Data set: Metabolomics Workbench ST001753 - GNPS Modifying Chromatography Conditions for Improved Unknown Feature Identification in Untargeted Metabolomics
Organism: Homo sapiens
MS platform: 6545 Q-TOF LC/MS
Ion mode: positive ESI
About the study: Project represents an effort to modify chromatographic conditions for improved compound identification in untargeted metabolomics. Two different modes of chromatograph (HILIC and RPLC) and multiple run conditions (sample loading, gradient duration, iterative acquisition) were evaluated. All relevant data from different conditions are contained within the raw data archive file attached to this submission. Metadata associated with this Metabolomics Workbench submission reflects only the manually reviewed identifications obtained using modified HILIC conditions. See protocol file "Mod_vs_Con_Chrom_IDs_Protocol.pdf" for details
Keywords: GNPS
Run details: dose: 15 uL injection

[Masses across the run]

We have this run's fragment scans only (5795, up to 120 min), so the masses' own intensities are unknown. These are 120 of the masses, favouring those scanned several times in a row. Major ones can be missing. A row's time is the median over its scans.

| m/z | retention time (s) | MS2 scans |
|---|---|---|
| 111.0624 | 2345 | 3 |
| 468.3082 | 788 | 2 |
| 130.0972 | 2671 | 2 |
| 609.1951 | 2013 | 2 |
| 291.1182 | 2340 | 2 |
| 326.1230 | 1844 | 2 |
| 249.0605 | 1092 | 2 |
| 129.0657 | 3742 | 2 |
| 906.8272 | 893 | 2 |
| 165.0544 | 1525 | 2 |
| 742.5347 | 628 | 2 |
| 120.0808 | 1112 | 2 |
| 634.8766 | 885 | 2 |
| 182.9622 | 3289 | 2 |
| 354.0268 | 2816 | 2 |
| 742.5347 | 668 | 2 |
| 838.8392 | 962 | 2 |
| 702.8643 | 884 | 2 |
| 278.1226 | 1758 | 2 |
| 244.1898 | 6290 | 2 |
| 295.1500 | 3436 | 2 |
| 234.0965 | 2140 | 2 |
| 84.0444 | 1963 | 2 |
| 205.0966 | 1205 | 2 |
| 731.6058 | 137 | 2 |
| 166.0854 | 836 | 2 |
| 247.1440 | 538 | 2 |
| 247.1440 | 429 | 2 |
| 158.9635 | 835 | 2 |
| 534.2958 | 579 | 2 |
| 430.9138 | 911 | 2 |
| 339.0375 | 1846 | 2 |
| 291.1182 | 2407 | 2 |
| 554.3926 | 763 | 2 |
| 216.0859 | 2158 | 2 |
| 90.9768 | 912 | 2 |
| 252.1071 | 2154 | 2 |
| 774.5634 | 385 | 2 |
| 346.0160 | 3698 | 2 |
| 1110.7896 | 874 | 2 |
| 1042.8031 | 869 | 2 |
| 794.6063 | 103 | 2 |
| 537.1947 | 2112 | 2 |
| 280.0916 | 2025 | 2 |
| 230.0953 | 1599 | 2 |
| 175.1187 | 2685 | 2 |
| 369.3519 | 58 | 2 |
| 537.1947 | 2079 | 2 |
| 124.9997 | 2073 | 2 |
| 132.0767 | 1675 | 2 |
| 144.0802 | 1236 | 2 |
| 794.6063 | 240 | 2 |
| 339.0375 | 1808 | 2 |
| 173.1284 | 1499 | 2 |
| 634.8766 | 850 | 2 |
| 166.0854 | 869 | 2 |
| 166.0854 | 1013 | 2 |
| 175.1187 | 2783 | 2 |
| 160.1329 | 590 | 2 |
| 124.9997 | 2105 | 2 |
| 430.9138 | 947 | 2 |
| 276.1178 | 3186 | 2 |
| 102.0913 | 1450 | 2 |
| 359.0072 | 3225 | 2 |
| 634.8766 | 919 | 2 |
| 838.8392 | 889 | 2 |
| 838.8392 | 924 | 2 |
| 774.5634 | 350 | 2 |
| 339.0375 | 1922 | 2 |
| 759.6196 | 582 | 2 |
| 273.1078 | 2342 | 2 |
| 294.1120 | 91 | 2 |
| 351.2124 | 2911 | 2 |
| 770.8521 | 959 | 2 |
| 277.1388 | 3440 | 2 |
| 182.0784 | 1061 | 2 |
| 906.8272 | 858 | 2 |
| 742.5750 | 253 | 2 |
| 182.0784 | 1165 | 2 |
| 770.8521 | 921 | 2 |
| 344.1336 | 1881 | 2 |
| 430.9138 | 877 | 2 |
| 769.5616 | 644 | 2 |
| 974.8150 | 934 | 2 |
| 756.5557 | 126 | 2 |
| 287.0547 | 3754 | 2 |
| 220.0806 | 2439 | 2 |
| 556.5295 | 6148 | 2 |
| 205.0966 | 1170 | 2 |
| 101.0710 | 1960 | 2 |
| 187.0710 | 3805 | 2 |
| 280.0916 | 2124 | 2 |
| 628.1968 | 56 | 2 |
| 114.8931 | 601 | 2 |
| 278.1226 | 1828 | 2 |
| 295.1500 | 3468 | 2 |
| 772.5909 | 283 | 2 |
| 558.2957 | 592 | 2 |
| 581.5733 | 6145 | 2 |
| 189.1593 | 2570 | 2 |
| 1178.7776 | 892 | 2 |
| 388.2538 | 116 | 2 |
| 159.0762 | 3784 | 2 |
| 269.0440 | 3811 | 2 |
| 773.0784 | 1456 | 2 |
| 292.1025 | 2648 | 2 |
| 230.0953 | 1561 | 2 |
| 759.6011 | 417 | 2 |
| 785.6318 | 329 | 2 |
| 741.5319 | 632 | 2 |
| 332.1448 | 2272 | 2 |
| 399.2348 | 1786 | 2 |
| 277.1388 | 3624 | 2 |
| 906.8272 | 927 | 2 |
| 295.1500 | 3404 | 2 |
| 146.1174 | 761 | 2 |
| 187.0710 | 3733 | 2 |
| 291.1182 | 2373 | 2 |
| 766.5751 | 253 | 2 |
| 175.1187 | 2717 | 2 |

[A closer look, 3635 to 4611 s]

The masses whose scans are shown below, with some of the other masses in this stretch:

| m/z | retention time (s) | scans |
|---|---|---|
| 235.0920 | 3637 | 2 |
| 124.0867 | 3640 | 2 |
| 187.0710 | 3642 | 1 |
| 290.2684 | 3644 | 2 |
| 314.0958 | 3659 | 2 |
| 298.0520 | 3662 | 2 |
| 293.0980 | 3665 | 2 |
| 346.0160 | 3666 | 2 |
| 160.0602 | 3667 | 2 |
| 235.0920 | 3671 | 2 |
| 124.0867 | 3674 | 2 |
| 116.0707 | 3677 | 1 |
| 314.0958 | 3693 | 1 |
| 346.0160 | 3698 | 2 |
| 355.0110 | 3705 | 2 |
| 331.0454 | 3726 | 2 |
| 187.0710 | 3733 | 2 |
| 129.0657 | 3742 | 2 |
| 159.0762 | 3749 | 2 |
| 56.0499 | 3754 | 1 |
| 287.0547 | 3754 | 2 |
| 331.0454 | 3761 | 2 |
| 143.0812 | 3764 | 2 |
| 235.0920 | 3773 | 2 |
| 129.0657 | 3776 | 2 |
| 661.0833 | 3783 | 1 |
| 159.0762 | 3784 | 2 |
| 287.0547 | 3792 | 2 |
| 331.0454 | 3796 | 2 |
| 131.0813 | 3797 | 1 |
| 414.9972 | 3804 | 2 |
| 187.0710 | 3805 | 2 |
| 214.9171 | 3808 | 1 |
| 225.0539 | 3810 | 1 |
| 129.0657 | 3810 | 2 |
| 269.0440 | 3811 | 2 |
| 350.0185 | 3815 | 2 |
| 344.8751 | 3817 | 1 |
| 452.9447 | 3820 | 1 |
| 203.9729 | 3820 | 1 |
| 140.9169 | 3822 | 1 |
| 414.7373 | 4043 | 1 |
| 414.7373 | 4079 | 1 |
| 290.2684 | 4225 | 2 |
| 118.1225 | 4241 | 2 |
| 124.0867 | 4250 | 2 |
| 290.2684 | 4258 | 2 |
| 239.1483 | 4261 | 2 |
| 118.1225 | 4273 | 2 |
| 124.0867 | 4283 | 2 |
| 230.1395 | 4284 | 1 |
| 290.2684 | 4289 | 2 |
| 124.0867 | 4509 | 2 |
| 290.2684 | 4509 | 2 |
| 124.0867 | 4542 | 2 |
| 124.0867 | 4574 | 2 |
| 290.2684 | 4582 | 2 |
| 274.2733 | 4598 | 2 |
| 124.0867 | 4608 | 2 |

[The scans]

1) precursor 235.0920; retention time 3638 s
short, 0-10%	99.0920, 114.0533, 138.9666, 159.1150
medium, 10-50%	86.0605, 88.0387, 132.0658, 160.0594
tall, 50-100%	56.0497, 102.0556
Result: C8H15N2O6+; most likely C8H14N2O6 as [M+H]+. No structure assigned. (p = 0.96). Class: Carboxylic acids and derivatives.
Fragment ions: 160.0594 C6H10NO4+ (C2H5NO2 lost); 132.0658 C5H10NO3+; 102.0556 C4H8NO2+; 99.0920 C5H11N2+; 88.0387 C3H6NO2+; 86.0605 C4H8NO+; 56.0497 C3H6N+
Candidates for C8H14N2O6 [M+H]+, with the chance of each: 0.54 Ethylenediaminetriacetic acid, O=C(O)CNCCN(CC(=O)O)CC(=O)O; 0.46 none of these

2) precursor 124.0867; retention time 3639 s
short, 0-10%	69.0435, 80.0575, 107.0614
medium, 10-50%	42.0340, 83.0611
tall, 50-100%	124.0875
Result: The ion is C6H10N3+. (p = 1.00).
Fragment ions: 124.0875 precursor; 83.0611 C4H7N2+ (C2H3N lost); 42.0340 C2H4N+ (C4H6N2 lost)

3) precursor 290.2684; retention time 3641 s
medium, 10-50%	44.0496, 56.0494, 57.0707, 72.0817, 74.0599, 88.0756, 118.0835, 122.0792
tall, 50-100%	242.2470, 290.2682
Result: The ion is C16H36NO3+. (p = 0.99).
Fragment ions: 290.2682 precursor; 242.2470 C15H32NO+ (CH4O2 lost); 88.0756 C4H10NO+; 74.0599 C3H8NO+; 72.0817 C4H10N+; 57.0707 C4H9+; 56.0494 C3H6N+; 44.0496 C2H6N+
Candidates for C16H32O3 [M+NH4]+, with the chance of each: 0.07 hydroxyhexadecanoate, CCCCCCCCCCCCCCC(O)C(=O)O; 0.03 16-hydroxypalmitic acid, O=C(O)CCCCCCCCCCCCCCCO; 0.90 none of these

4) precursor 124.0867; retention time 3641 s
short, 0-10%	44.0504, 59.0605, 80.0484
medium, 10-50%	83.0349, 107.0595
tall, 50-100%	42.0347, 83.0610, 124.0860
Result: The ion is C6H10N3+. (p = 1.00).
Fragment ions: 124.0860 precursor; 107.0595 C6H7N2+ (NH3 lost); 83.0610 C4H7N2+ (C2H3N lost); 80.0484 C5H6N+ (CH4N2 lost); 59.0605 C2H7N2+ (C4H3N lost); 44.0504 C2H6N+ (C4H4N2 lost); 42.0347 C2H4N+ (C4H6N2 lost)

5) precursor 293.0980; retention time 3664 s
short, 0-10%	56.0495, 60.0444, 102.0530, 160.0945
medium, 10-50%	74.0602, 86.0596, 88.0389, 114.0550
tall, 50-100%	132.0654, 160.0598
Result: [M+H]+ of EDTA (C10H16N2O8); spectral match. OC(=O)CN(CCN(CC(=O)O)CC(=O)O)CC(=O)O. Class: Organic acids and derivatives > Carboxylic acids and derivatives.
Fragment ions: 160.0598 C6H10NO4+ (piece *CCN(CC(=O)O)CC(=O)O); 132.0654 C5H10NO3+; 114.0550 C5H8NO2+; 88.0389 C3H6NO2+; 86.0596 C4H8NO+; 74.0602 C3H8NO+; 60.0444 C2H6NO+; 56.0495 C3H6N+

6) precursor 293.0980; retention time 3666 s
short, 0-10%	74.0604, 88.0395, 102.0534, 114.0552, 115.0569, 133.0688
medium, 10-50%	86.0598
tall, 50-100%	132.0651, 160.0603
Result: [M+H]+ of EDTA (C10H16N2O8); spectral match. O=C(O)CN(CCN(CC(=O)O)CC(=O)O)CC(=O)O. Class: Organic acids and derivatives / Carboxylic acids and derivatives.
Fragment ions: 160.0603 C6H10NO4+ (piece *CCN(CC(=O)O)CC(=O)O); 132.0651 C5H10NO3+; 114.0552 C5H8NO2+; 88.0395 C3H6NO2+; 86.0598 C4H8NO+; 74.0604 C3H8NO+

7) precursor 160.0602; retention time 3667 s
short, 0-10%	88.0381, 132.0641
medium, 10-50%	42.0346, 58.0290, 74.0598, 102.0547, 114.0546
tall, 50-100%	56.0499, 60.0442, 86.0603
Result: The ion is C6H10NO4+. (p = 0.99). Class: Carboxylic acids and derivatives.
Fragment ions: 114.0546 C5H8NO2+ (CH2O2 lost); 102.0547 C4H8NO2+ (C2H2O2 lost); 86.0603 C4H8NO+ (C2H2O3 lost); 74.0598 C3H8NO+ (C3H2O3 lost); 60.0442 C2H6NO+; 58.0290 C2H4NO+; 56.0499 C3H6N+; 42.0346 C2H4N+

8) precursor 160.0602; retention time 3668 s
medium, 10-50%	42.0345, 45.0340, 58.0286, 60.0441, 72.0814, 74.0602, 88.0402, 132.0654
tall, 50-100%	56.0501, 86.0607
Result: The ion is C6H10NO4+. (p = 0.99). Class: Carboxylic acids and derivatives.
Fragment ions: 132.0654 C5H10NO3+ (CO lost); 88.0402 C3H6NO2+ (C3H4O2 lost); 86.0607 C4H8NO+ (C2H2O3 lost); 74.0602 C3H8NO+ (C3H2O3 lost); 72.0814 C4H10N+ (C2O4 lost); 60.0441 C2H6NO+; 58.0286 C2H4NO+; 56.0501 C3H6N+; 45.0340 C2H5O+; 42.0345 C2H4N+

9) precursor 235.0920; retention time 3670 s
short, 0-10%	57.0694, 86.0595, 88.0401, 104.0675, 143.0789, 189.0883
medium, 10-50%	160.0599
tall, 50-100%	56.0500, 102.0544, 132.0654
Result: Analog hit: EDTA | O=C(O)CN(CCN(CC(=O)O)CC(=O)O)CC(=O)O | [M+H]+ | delta -58.0055 | -C2H2O2. Formula C8H14N2O6, [M+H]+. The link is tentative.
Fragment ions: 160.0599 C6H10NO4+ (C2H5NO2 lost); 132.0654 C5H10NO3+; 102.0544 C4H8NO2+; 88.0401 C3H6NO2+; 86.0595 C4H8NO+; 56.0500 C3H6N+

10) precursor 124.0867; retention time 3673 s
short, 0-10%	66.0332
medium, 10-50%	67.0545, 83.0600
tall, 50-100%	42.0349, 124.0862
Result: The ion is C6H10N3+. (p = 1.00).
Fragment ions: 124.0862 precursor; 83.0600 C4H7N2+ (C2H3N lost); 67.0545 C5H7+ (CH3N3 lost); 66.0332 C4H4N+ (C2H6N2 lost); 42.0349 C2H4N+ (C4H6N2 lost)

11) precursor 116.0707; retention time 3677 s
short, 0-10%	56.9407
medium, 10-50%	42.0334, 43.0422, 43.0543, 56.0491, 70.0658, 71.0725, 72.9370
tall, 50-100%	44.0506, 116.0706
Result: The ion is C5H10NO2+. (p = 1.00).
Fragment ions: 116.0706 precursor; 70.0658 C4H8N+ (CH2O2 lost); 56.0491 C3H6N+ (C2H4O2 lost); 43.0543 C3H7+ (C2H3NO2 lost); 42.0334 C2H4N+ (C3H6O2 lost)

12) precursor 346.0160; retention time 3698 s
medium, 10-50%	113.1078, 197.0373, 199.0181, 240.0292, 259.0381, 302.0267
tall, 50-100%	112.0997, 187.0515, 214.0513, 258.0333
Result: Mass differences fit CO2 to 302.0267. Fragments with one fitting formula: 113.1078 C6H13N2+.

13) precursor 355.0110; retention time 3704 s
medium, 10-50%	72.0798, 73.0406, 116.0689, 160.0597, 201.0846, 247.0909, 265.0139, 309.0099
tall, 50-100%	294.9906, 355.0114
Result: Mass differences fit C2H4O2 to 294.9906. Fragments with one fitting formula: 73.0406 C2H5N2O+, 72.0798 C4H10N+.

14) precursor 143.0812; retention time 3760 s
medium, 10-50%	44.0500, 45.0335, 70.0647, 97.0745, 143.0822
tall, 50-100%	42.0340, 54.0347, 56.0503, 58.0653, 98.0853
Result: The ion is C6H11N2O2+. (p = 1.00).
Fragment ions: 143.0822 precursor; 70.0647 C4H8N+ (C2H3NO2 lost); 58.0653 C3H8N+ (C3H3NO2 lost); 56.0503 C3H6N+ (C3H5NO2 lost); 54.0347 C3H4N+ (C3H7NO2 lost); 45.0335 C2H5O+ (C4H6N2O lost); 44.0500 C2H6N+ (C4H5NO2 lost); 42.0340 C2H4N+

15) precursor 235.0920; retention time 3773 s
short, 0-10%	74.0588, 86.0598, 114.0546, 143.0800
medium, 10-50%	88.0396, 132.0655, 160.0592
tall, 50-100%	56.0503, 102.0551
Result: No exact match. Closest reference: EDTA, O=C(O)CN(CCN(CC(=O)O)CC(=O)O)CC(=O)O ([M+H]+ 293.0979), shifted by -58.0055 (-C2H2O2). Ion C8H15N2O6+, neutral C8H14N2O6. The formula is firmer than the structure.
Fragment ions: 132.0655 C5H10NO3+; 114.0546 C5H8NO2+; 102.0551 C4H8NO2+; 88.0396 C3H6NO2+; 86.0598 C4H8NO+; 56.0503 C3H6N+

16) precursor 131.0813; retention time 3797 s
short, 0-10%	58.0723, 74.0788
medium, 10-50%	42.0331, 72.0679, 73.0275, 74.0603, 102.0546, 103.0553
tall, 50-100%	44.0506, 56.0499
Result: C5H11N2O2+; most likely C5H10N2O2 as [M+H]+. No structure assigned. (p = 0.96). Class: Carboxylic acids and derivatives.
Fragment ions: 102.0546 C4H8NO2+ (CH3N lost); 74.0603 C3H8NO+ (C2H3NO lost); 73.0275 C3H5O2+ (C2H6N2 lost); 56.0499 C3H6N+ (C2H5NO2 lost); 42.0331 C2H4N+ (C3H7NO2 lost)
Candidates for C5H10N2O2 [M+H]+, with the chance of each: 0.33 2-imidazolidin-1-ylacetic acid, O=C(O)CN1CCNC1; 0.67 none of these

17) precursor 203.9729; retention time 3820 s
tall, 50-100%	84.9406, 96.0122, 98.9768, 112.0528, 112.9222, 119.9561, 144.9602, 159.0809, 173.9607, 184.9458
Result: Reads as inorganic or metal-containing ion. A better scan would help confirm this. (p = 0.77)

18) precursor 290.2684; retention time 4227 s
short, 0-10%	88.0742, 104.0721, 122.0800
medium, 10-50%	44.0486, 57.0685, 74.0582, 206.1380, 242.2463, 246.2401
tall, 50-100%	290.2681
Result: The ion is C16H36NO3+. A better scan would help confirm this.

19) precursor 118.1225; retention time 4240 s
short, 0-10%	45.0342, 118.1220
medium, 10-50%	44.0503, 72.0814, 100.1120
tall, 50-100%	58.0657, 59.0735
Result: Likely N,N-Diethylethanolamine, CCN(CC)CCO (C6H15NO, [M+H]+). (p = 0.80). Class: Organonitrogen compounds.
Fragment ions: 118.1220 precursor; 100.1120 C6H14N+ (H2O lost); 72.0814 C4H10N+ (C2H6O lost); 58.0657 C3H8N+ (C3H8O lost); 45.0342 C2H5O+ (C4H11N lost); 44.0503 C2H6N+ (C4H10O lost)
Candidates for C6H15NO [M+H]+, with the chance of each: 0.80 N,N-Diethylethanolamine, CCN(CC)CCO; 0.20 none of these

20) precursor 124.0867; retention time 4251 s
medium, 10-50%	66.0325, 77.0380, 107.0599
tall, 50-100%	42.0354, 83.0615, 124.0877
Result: The ion is C6H10N3+. A better scan would help confirm this.

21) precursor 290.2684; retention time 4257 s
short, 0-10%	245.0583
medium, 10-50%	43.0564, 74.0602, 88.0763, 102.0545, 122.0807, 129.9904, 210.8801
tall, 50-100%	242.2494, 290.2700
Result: Tentative composition C16H36NO3+. A better scan would help confirm this.

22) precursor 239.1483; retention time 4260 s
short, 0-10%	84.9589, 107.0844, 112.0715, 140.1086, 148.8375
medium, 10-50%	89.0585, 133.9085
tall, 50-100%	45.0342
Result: Tentatively pentaethylene glycol, OCCOCCOCCOCCOCCO (C10H22O6, [M+H]+). (p = 0.61). Class: Organooxygen compounds. A better scan would help confirm this.
Fragment ions: 107.0844 C8H11+; 45.0342 C2H5O+
Candidates for C10H22O6 [M+H]+, with the chance of each: 0.61 pentaethylene glycol, OCCOCCOCCOCCOCCO; 0.39 none of these

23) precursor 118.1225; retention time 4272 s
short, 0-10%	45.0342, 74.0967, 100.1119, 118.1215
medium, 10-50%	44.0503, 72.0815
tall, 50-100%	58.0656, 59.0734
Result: Likely N,N-Diethylethanolamine, CCN(CC)CCO (C6H15NO, [M+H]+). (p = 0.80). Class: Organonitrogen compounds.
Fragment ions: 118.1215 precursor; 100.1119 C6H14N+ (H2O lost); 74.0967 C4H12N+ (C2H4O lost); 72.0815 C4H10N+ (C2H6O lost); 58.0656 C3H8N+ (C3H8O lost); 45.0342 C2H5O+ (C4H11N lost); 44.0503 C2H6N+ (C4H10O lost)
Candidates for C6H15NO [M+H]+, with the chance of each: 0.80 N,N-Diethylethanolamine, CCN(CC)CCO; 0.20 none of these

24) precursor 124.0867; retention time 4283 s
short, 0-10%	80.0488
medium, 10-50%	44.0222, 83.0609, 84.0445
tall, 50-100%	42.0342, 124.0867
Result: C6H10N3+; most likely C6H9N3 as [M+H]+. No structure assigned. (p = 0.85).
Fragment ions: 124.0867 precursor; 83.0609 C4H7N2+ (C2H3N lost); 80.0488 C5H6N+ (CH4N2 lost); 42.0342 C2H4N+ (C4H6N2 lost)
Candidates for C6H9N3 [M+H]+, with the chance of each: 0.16 2,4,6-trimethyl-1,3,5-triazine, Cc1nc(C)nc(C)n1; 0.84 none of these

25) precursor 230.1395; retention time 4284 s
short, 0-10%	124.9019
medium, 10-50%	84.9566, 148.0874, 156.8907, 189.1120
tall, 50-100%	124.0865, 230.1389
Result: Tentative composition C12H16N5+. A better scan would help confirm this. (p = 0.79).
Fragment ions: 230.1389 precursor; 148.0874 C8H10N3+ (C4H6N2 lost); 124.0865 C6H10N3+

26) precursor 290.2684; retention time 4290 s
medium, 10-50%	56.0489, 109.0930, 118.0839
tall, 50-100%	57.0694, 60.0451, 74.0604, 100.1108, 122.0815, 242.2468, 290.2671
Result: C16H36NO3+; most likely C16H35NO3 as [M+H]+. No structure assigned. (p = 0.84). Class: Organonitrogen compounds.
Fragment ions: 290.2671 precursor; 242.2468 C15H32NO+ (CH4O2 lost); 122.0815 C4H12NO3+; 74.0604 C3H8NO+; 60.0451 C2H6NO+; 57.0694 C4H9+; 56.0489 C3H6N+
Candidates for C16H35NO3 [M+H]+, with the chance of each: 0.29 N,N-bis(2-hydroxyethyl)dodecan-1-amine oxide, CCCCCCCCCCCC[N+]([O-])(CCO)CCO; 0.71 none of these

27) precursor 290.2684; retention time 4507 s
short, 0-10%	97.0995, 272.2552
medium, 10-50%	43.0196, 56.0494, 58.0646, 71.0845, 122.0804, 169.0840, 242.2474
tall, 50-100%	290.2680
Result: The ion is C16H36NO3+. (p = 0.98). Class: Organonitrogen compounds.
Fragment ions: 290.2680 precursor; 242.2474 C15H32NO+ (CH4O2 lost); 122.0804 C4H12NO3+; 71.0845 C5H11+; 58.0646 C3H8N+; 56.0494 C3H6N+

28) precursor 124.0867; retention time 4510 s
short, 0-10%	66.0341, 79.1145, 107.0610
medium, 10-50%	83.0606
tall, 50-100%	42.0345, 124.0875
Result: The ion is C6H10N3+. (p = 0.98).
Fragment ions: 124.0875 precursor; 107.0610 C6H7N2+ (NH3 lost); 83.0606 C4H7N2+ (C2H3N lost); 66.0341 C4H4N+ (C2H6N2 lost); 42.0345 C2H4N+ (C4H6N2 lost)

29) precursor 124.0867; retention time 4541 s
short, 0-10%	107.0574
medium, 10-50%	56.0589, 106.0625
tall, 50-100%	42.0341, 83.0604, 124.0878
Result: The ion is C6H10N3+. (p = 1.00).
Fragment ions: 124.0878 precursor; 83.0604 C4H7N2+ (C2H3N lost); 42.0341 C2H4N+ (C4H6N2 lost)

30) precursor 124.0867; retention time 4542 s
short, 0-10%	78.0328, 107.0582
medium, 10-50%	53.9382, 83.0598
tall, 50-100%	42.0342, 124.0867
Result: The ion is C6H10N3+. (p = 1.00).
Fragment ions: 124.0867 precursor; 83.0598 C4H7N2+ (C2H3N lost); 78.0328 C5H4N+ (CH6N2 lost); 42.0342 C2H4N+ (C4H6N2 lost)

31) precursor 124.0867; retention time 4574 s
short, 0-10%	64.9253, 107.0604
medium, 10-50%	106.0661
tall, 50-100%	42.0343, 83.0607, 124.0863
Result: The ion is C6H10N3+. (p = 1.00).
Fragment ions: 124.0863 precursor; 107.0604 C6H7N2+ (NH3 lost); 83.0607 C4H7N2+ (C2H3N lost); 42.0343 C2H4N+ (C4H6N2 lost)

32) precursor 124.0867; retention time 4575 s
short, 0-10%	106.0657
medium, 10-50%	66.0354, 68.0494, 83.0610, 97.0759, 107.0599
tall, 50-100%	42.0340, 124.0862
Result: The ion is C6H10N3+. (p = 1.00).
Fragment ions: 124.0862 precursor; 107.0599 C6H7N2+ (NH3 lost); 97.0759 C5H9N2+ (HCN lost); 83.0610 C4H7N2+ (C2H3N lost); 68.0494 C4H6N+ (C2H4N2 lost); 42.0340 C2H4N+ (C4H6N2 lost)

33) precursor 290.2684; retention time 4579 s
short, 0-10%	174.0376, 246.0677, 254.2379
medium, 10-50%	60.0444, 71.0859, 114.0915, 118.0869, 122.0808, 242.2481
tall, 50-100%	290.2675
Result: The ion is C16H36NO3+. (p = 0.92). Class: Organonitrogen compounds.
Fragment ions: 290.2675 precursor; 242.2481 C15H32NO+ (CH4O2 lost); 122.0808 C4H12NO3+; 118.0869 C5H12NO2+; 114.0915 C6H12NO+; 71.0859 C5H11+; 60.0444 C2H6NO+

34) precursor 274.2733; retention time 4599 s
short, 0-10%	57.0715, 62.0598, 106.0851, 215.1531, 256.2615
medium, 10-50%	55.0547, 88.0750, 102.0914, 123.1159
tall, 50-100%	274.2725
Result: The ion is C16H36NO2+. (p = 1.00). Class: Fatty Acyls.
Fragment ions: 274.2725 precursor; 123.1159 C9H15+; 55.0547 C4H7+

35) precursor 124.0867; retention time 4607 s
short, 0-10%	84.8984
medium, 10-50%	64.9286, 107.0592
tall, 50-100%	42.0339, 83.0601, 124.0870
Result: The ion is C6H10N3+. (p = 1.00).
Fragment ions: 124.0870 precursor; 83.0601 C4H7N2+ (C2H3N lost); 42.0339 C2H4N+ (C4H6N2 lost)

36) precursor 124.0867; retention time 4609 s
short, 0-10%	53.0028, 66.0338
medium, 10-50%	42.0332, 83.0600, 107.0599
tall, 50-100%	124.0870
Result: The ion is C6H10N3+. (p = 1.00).
Fragment ions: 124.0870 precursor; 107.0599 C6H7N2+ (NH3 lost); 83.0600 C4H7N2+ (C2H3N lost); 66.0338 C4H4N+ (C2H6N2 lost); 42.0332 C2H4N+ (C4H6N2 lost)

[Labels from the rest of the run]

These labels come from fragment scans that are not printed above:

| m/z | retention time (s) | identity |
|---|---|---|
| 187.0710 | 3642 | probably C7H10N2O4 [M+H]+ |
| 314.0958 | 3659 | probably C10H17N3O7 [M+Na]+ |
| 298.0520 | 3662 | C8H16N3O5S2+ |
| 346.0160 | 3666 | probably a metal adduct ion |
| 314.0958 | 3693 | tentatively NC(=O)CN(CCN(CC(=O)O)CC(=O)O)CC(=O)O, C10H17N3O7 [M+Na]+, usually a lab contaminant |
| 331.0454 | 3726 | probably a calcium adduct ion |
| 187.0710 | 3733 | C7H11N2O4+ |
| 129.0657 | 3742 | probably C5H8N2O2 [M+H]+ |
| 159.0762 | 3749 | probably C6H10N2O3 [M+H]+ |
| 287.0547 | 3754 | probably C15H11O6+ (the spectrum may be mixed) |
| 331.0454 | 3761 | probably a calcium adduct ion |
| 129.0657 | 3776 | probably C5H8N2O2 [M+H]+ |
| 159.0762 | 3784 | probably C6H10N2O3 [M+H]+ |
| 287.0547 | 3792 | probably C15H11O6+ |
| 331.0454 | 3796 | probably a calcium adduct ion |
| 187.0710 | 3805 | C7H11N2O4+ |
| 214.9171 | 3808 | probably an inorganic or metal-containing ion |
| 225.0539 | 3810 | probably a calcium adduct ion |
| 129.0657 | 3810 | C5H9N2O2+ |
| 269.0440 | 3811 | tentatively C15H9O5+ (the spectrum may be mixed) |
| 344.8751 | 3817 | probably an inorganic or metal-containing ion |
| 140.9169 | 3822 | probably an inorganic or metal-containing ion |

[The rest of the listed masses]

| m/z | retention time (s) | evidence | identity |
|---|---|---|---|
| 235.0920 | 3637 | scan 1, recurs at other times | probably C8H14N2O6 [M+H]+ (perhaps background, or a peak's tail) |
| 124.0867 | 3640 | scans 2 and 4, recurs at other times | C6H10N3+ (perhaps background, or a peak's tail) |
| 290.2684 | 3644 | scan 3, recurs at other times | C16H36NO3+ (perhaps background, or a peak's tail) |
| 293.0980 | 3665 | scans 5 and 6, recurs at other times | putatively EDTA, C10H16N2O8 [M+H]+, usually a lab contaminant (perhaps background, or a peak's tail) |
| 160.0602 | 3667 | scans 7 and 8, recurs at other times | C6H10NO4+ (perhaps background, or a peak's tail) |
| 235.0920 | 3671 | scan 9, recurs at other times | probably C8H14N2O6 [M+H]+ (perhaps background, or a peak's tail) |
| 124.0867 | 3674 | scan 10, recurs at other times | C6H10N3+ (perhaps background, or a peak's tail) |
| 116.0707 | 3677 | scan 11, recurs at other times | C5H10NO2+ (perhaps background, or a peak's tail) |
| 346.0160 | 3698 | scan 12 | unassigned |
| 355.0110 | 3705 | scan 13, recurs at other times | unassigned (perhaps background, or a peak's tail) |
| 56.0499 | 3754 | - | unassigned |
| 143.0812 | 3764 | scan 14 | C6H11N2O2+ |
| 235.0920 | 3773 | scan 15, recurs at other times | probably C8H14N2O6 [M+H]+ (perhaps background, or a peak's tail) |
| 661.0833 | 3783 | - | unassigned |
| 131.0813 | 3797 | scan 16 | probably C5H10N2O2 [M+H]+ |
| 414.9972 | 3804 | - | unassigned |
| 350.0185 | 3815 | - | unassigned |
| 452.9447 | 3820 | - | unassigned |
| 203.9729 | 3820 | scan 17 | probably an inorganic or metal-containing ion |
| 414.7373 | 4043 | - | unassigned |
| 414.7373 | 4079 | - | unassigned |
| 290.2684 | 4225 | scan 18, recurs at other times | probably C16H36NO3+ (perhaps background, or a peak's tail) |
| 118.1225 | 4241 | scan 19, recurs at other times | likely N,N-Diethylethanolamine, C6H15NO [M+H]+, usually a lab contaminant (perhaps background, or a peak's tail) |
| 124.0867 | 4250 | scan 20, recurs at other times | probably C6H10N3+ (perhaps background, or a peak's tail) |
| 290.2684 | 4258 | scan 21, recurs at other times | tentatively C16H36NO3+ (perhaps background, or a peak's tail) |
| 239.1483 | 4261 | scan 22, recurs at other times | tentatively pentaethylene glycol, C10H22O6 [M+H]+, usually a lab contaminant (perhaps background, or a peak's tail) |
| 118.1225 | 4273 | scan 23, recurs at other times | likely N,N-Diethylethanolamine, C6H15NO [M+H]+, usually a lab contaminant (perhaps background, or a peak's tail) |
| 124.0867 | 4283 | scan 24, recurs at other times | probably C6H9N3 [M+H]+ (perhaps background, or a peak's tail) |
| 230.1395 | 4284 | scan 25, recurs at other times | tentatively C12H16N5+ (perhaps background, or a peak's tail) |
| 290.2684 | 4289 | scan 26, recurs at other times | probably C16H35NO3 [M+H]+ (perhaps background, or a peak's tail) |
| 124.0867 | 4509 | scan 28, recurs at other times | C6H10N3+ (perhaps background, or a peak's tail) |
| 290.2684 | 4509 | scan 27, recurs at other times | C16H36NO3+ (perhaps background, or a peak's tail) |
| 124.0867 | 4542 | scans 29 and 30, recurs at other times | C6H10N3+ (perhaps background, or a peak's tail) |
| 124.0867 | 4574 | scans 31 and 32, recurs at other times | C6H10N3+ (perhaps background, or a peak's tail) |
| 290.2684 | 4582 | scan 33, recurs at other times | C16H36NO3+ (perhaps background, or a peak's tail) |
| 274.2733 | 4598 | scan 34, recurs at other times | C16H36NO2+ (perhaps background, or a peak's tail) |
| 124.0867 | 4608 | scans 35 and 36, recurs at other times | C6H10N3+ (perhaps background, or a peak's tail) |